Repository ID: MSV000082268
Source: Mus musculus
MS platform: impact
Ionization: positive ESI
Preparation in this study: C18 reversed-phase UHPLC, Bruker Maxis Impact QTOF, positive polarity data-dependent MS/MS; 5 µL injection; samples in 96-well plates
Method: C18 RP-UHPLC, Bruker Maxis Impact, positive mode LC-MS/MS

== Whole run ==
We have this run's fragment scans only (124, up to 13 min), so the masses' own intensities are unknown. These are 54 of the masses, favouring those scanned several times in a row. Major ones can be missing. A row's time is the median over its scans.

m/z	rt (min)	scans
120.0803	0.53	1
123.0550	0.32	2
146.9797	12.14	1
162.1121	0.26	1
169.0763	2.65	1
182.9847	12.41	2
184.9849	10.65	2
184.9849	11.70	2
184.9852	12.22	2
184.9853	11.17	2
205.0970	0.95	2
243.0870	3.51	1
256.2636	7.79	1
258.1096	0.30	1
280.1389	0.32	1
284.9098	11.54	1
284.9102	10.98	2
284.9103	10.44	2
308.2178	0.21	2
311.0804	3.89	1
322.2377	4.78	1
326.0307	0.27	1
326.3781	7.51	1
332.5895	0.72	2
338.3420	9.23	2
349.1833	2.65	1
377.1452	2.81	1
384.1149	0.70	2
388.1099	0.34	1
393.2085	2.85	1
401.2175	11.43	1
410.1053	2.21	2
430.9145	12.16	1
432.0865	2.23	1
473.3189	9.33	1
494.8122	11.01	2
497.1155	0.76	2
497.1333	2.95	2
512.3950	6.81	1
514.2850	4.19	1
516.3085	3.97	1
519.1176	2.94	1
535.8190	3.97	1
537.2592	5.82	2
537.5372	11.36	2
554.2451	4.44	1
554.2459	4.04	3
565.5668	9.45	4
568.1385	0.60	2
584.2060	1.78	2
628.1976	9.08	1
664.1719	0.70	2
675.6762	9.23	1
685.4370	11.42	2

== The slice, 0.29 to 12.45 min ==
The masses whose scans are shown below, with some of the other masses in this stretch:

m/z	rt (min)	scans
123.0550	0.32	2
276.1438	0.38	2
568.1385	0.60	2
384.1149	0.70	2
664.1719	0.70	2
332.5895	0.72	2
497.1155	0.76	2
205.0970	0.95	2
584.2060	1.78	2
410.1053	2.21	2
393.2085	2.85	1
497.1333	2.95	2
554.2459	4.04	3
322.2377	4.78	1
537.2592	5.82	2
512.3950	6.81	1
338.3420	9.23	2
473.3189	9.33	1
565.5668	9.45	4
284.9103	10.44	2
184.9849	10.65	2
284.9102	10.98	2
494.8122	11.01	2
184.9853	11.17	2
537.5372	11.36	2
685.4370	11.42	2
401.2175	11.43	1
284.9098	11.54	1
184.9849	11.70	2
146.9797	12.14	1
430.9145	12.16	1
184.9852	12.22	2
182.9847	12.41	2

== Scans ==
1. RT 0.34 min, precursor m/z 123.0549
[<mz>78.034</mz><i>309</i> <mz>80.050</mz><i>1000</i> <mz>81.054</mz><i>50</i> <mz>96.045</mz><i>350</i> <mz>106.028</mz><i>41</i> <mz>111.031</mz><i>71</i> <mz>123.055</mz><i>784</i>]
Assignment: [M+H]+ of C6H6N2O: Nicotinamide, NC(=O)c1cccnc1. Class: Pyridines and derivatives.
Possible structures for C6H6N2O [M+H]+ (probability): 0.91 Nicotinamide, NC(=O)c1cccnc1; 0.09 other
Peaks: 78.034: C5H4N+ (loss of CH3NO); 80.050: C5H6N+ (loss of HNCO); 96.045: C5H6NO+ (loss of HCN); 106.028: C6H4NO+ (loss of NH3); 123.055: C6H7N2O+ precursor

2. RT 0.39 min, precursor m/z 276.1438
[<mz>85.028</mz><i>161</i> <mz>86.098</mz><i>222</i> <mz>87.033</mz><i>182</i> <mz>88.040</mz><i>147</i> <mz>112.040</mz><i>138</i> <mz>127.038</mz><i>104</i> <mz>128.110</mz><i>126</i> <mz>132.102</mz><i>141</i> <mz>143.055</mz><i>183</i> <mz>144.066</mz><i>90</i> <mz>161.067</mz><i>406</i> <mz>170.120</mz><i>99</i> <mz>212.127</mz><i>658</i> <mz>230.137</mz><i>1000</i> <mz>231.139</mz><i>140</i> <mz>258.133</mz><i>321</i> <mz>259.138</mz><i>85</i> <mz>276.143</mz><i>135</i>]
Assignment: The ion is C12H22NO6+. Class: Carboxylic acids and derivatives.
Peaks: 85.028: C4H5O2+ (loss of C8H17NO4); 88.040: C3H6NO2+ (loss of C9H16O4); 112.040: C5H6NO2+ (loss of C7H16O4); 127.038: C6H7O3+ (loss of C6H15NO3); 132.102: C6H14NO2+ (loss of C6H8O4); 144.066: C6H10NO3+ (loss of C6H12O3); 212.127: C11H18NO3+ (loss of CH2O2 + H2O); 230.137: C11H20NO4+ (loss of CH2O2); 258.133: C12H20NO5+ (loss of H2O); 276.143: C12H22NO6+ precursor

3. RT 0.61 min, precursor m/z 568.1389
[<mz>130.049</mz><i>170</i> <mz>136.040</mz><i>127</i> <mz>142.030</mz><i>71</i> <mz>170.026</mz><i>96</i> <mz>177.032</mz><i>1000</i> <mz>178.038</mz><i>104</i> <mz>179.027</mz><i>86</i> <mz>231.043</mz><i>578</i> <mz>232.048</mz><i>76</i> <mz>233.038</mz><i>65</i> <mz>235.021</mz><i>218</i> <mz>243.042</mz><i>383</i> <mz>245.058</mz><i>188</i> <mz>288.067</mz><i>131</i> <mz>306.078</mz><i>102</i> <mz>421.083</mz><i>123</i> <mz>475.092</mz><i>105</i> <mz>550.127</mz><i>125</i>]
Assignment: Best formula C22H20F3N7O8 as [M+H]+; not identified further.
Peaks: 130.049: C5H8NO3+; 550.127: C22H19F3N7O7+ (loss of H2O)

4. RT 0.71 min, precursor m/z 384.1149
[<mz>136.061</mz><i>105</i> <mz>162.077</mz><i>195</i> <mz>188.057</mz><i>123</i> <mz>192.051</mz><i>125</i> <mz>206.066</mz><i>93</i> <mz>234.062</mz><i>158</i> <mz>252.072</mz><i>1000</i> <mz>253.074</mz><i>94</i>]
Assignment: Putatively S-N6-succinyladenosine (C14H17N5O8, [M+H]+): O=C(O)CC(Nc1ncnc2c1ncn2C1OC(CO)C(O)C1O)C(=O)O. Belongs to Purine nucleosides.
Peaks: 136.061: C5H6N5+ protonated adenine; 162.077: C7H8N5+; 188.057: C8H6N5O+ (loss of C6H12O7); 192.051: C7H6N5O2+ (loss of C7H12O6); 234.062: C9H8N5O3+ (loss of C5H10O5); 252.072: C9H10N5O4+ (piece *n1cnc2c(NC(CC(=O)O)C(=O)O)ncnc21)

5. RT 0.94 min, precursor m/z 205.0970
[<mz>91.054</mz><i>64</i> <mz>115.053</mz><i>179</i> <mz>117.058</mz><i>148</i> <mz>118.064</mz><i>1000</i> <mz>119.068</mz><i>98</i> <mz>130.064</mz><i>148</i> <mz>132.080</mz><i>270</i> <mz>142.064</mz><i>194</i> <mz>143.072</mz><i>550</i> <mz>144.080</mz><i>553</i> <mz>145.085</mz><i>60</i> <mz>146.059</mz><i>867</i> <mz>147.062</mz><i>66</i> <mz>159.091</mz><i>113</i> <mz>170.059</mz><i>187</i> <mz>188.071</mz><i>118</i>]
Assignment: Putatively Tryptophan (C11H12N2O2, [M+H]+): NC(Cc1c[nH]c2ccccc12)C(=O)O. (Organoheterocyclic compounds / Indoles and derivatives).
Peaks: 91.054: C7H7+ (loss of C4H6N2O2); 115.053: C9H7+ (loss of C2H6N2O2); 118.064: C8H8N+ (piece *c1c[nH]c2ccccc12); 130.064: C9H8N+ indolylmethyl (quinolinium); 132.080: C9H10N+ (piece *Cc1c[nH]c2ccccc12); 142.064: C10H8N+ (loss of CH5NO2); 143.072: C10H9N+•; 144.080: C10H10N+ (loss of CH3NO2); 146.059: C9H8NO+ (loss of C2H5NO); 159.091: C10H11N2+ tryptophan immonium; 170.059: C11H8NO+ (loss of H2O + NH3); 188.071: C11H10NO2+ (loss of NH3)

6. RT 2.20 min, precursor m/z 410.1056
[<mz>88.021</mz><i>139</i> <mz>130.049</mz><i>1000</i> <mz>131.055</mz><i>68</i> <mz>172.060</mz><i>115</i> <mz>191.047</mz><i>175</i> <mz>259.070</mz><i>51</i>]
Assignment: C14H24N3O7S2+; most likely C14H23N3O7S2 as [M+H]+. No structure assigned. Class: Carboxylic acids and derivatives.
Possible structures for C14H23N3O7S2 [M+H]+ (probability): 0.21 CSCSCC(NC(=O)CCC(NC(C)=O)C(=O)O)C(=O)NCC(=O)O (in silico); 0.08 CSCSCC(NC(=O)C(CCC(=O)O)NC(C)=O)C(=O)NCC(=O)O; 0.71 other
Peaks: 88.021: C3H6NS+; 130.049: C5H8NO3+; 172.060: C7H10NO4+; 259.070: C13H11N2O4+

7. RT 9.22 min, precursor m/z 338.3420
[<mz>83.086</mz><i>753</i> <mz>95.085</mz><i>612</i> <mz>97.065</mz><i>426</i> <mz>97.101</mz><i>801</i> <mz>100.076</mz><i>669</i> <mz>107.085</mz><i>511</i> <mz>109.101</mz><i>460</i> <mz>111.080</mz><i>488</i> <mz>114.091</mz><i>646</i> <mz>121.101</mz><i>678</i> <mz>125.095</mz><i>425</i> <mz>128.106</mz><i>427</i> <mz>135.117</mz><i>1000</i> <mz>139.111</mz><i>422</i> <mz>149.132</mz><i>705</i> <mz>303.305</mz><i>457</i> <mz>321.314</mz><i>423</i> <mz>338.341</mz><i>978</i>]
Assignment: The ion is C22H44NO+. Class: Fatty Acyls.
Peaks: 83.086: C6H11+; 95.085: C7H11+; 97.065: C6H9O+; 97.101: C7H13+; 100.076: C5H10NO+; 107.085: C8H11+; 109.101: C8H13+; 111.080: C7H11O+; 114.091: C6H12NO+; 121.101: C9H13+; 125.095: C8H13O+; 128.106: C7H14NO+; 135.117: C10H15+; 139.111: C9H15O+ (loss of C13H29N); 149.132: C11H17+; 303.305: C22H39+ (loss of H2O + NH3); 321.314: C22H41O+ (loss of NH3); 338.341: C22H44NO+ precursor

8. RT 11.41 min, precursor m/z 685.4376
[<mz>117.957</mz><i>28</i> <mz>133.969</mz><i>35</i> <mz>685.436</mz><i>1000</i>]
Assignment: Ion formula probably C42H63NaO4P+. This ion alone may not settle the call.

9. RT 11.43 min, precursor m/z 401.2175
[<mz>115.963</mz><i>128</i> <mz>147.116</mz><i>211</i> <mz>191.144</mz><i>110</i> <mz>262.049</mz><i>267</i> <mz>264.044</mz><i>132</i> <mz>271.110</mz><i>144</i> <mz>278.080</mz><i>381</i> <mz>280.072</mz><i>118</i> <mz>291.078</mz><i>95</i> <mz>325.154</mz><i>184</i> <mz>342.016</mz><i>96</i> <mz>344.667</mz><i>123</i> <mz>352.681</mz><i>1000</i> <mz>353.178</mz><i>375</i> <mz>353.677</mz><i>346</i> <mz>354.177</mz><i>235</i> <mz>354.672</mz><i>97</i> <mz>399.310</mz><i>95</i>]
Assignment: Reads as metal adduct ion.

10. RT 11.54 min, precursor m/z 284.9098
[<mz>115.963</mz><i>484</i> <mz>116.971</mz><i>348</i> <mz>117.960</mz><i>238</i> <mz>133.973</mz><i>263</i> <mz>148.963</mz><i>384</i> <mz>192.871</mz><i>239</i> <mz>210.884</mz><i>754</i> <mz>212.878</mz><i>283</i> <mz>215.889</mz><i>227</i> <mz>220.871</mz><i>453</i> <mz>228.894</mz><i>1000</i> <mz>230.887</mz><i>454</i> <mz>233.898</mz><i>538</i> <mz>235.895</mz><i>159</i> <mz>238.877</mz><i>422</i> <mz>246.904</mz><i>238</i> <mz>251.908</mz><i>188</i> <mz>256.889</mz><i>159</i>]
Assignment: Reads as inorganic or metal-containing ion.

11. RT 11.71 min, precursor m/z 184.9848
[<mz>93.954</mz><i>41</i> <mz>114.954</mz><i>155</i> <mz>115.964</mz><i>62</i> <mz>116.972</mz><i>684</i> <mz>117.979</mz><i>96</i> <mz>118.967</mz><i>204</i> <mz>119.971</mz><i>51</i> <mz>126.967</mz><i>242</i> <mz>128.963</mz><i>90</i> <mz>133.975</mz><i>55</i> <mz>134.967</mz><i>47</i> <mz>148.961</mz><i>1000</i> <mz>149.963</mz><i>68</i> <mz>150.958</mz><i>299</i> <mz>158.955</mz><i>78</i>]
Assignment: Reads as inorganic or metal-containing ion.

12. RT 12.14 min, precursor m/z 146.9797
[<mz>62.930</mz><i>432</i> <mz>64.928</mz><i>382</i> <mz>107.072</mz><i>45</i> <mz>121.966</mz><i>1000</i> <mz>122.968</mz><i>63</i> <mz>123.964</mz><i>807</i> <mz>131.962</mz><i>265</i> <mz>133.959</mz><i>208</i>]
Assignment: Reads as inorganic or metal-containing ion.

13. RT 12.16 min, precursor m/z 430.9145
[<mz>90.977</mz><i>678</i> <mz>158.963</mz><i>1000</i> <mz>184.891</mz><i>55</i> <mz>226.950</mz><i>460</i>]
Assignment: Reads as salt cluster ion.

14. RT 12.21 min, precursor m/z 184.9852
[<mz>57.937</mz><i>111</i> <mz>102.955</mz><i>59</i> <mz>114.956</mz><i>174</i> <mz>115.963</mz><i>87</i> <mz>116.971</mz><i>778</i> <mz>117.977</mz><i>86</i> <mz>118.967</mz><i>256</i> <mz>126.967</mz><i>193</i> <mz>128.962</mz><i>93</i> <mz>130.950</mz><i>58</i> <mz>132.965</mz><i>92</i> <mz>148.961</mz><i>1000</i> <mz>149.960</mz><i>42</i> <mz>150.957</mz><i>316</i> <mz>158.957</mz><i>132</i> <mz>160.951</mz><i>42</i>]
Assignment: Reads as inorganic or metal-containing ion.

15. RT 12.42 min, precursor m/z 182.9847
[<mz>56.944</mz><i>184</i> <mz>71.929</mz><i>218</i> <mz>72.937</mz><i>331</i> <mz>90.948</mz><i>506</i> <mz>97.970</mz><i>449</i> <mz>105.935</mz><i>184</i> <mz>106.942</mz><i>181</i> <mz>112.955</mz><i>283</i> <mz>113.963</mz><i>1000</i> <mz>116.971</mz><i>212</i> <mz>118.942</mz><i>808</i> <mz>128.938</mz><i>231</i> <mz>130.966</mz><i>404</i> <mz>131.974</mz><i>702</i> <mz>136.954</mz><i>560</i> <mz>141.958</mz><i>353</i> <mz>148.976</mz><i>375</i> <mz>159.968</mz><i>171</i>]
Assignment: Reads as inorganic or metal-containing ion.

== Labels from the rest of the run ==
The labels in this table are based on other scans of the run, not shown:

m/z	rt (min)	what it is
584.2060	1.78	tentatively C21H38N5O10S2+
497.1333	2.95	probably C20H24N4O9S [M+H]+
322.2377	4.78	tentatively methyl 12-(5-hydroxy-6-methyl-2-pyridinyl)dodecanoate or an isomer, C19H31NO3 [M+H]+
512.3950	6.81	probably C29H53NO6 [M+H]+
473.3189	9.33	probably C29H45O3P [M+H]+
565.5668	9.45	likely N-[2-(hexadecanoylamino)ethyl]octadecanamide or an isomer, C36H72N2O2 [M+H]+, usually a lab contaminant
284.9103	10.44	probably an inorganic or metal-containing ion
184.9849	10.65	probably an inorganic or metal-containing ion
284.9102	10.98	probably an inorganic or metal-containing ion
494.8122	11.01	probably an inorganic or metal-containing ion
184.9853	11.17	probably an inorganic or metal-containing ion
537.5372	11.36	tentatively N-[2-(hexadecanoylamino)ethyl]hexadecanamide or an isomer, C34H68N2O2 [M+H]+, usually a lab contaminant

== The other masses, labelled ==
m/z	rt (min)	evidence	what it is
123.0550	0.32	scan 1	Nicotinamide, C6H6N2O [M+H]+
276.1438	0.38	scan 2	C12H22NO6+
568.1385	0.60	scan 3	probably C22H20F3N7O8 [M+H]+
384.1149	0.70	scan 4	putatively S-N6-succinyladenosine, C14H17N5O8 [M+H]+
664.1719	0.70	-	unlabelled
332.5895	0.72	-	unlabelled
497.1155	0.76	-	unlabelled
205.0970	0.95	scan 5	putatively Tryptophan, C11H12N2O2 [M+H]+
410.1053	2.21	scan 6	probably C14H23N3O7S2 [M+H]+
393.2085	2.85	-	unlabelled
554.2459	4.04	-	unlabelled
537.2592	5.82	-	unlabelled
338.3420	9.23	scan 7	C22H44NO+
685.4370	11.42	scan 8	tentatively C42H63NaO4P+
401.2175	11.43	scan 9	probably a metal adduct ion
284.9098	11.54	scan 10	probably an inorganic or metal-containing ion
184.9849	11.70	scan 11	probably an inorganic or metal-containing ion
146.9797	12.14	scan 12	probably an inorganic or metal-containing ion
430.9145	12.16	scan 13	probably a salt cluster ion
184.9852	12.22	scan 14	probably an inorganic or metal-containing ion
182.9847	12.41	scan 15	probably an inorganic or metal-containing ion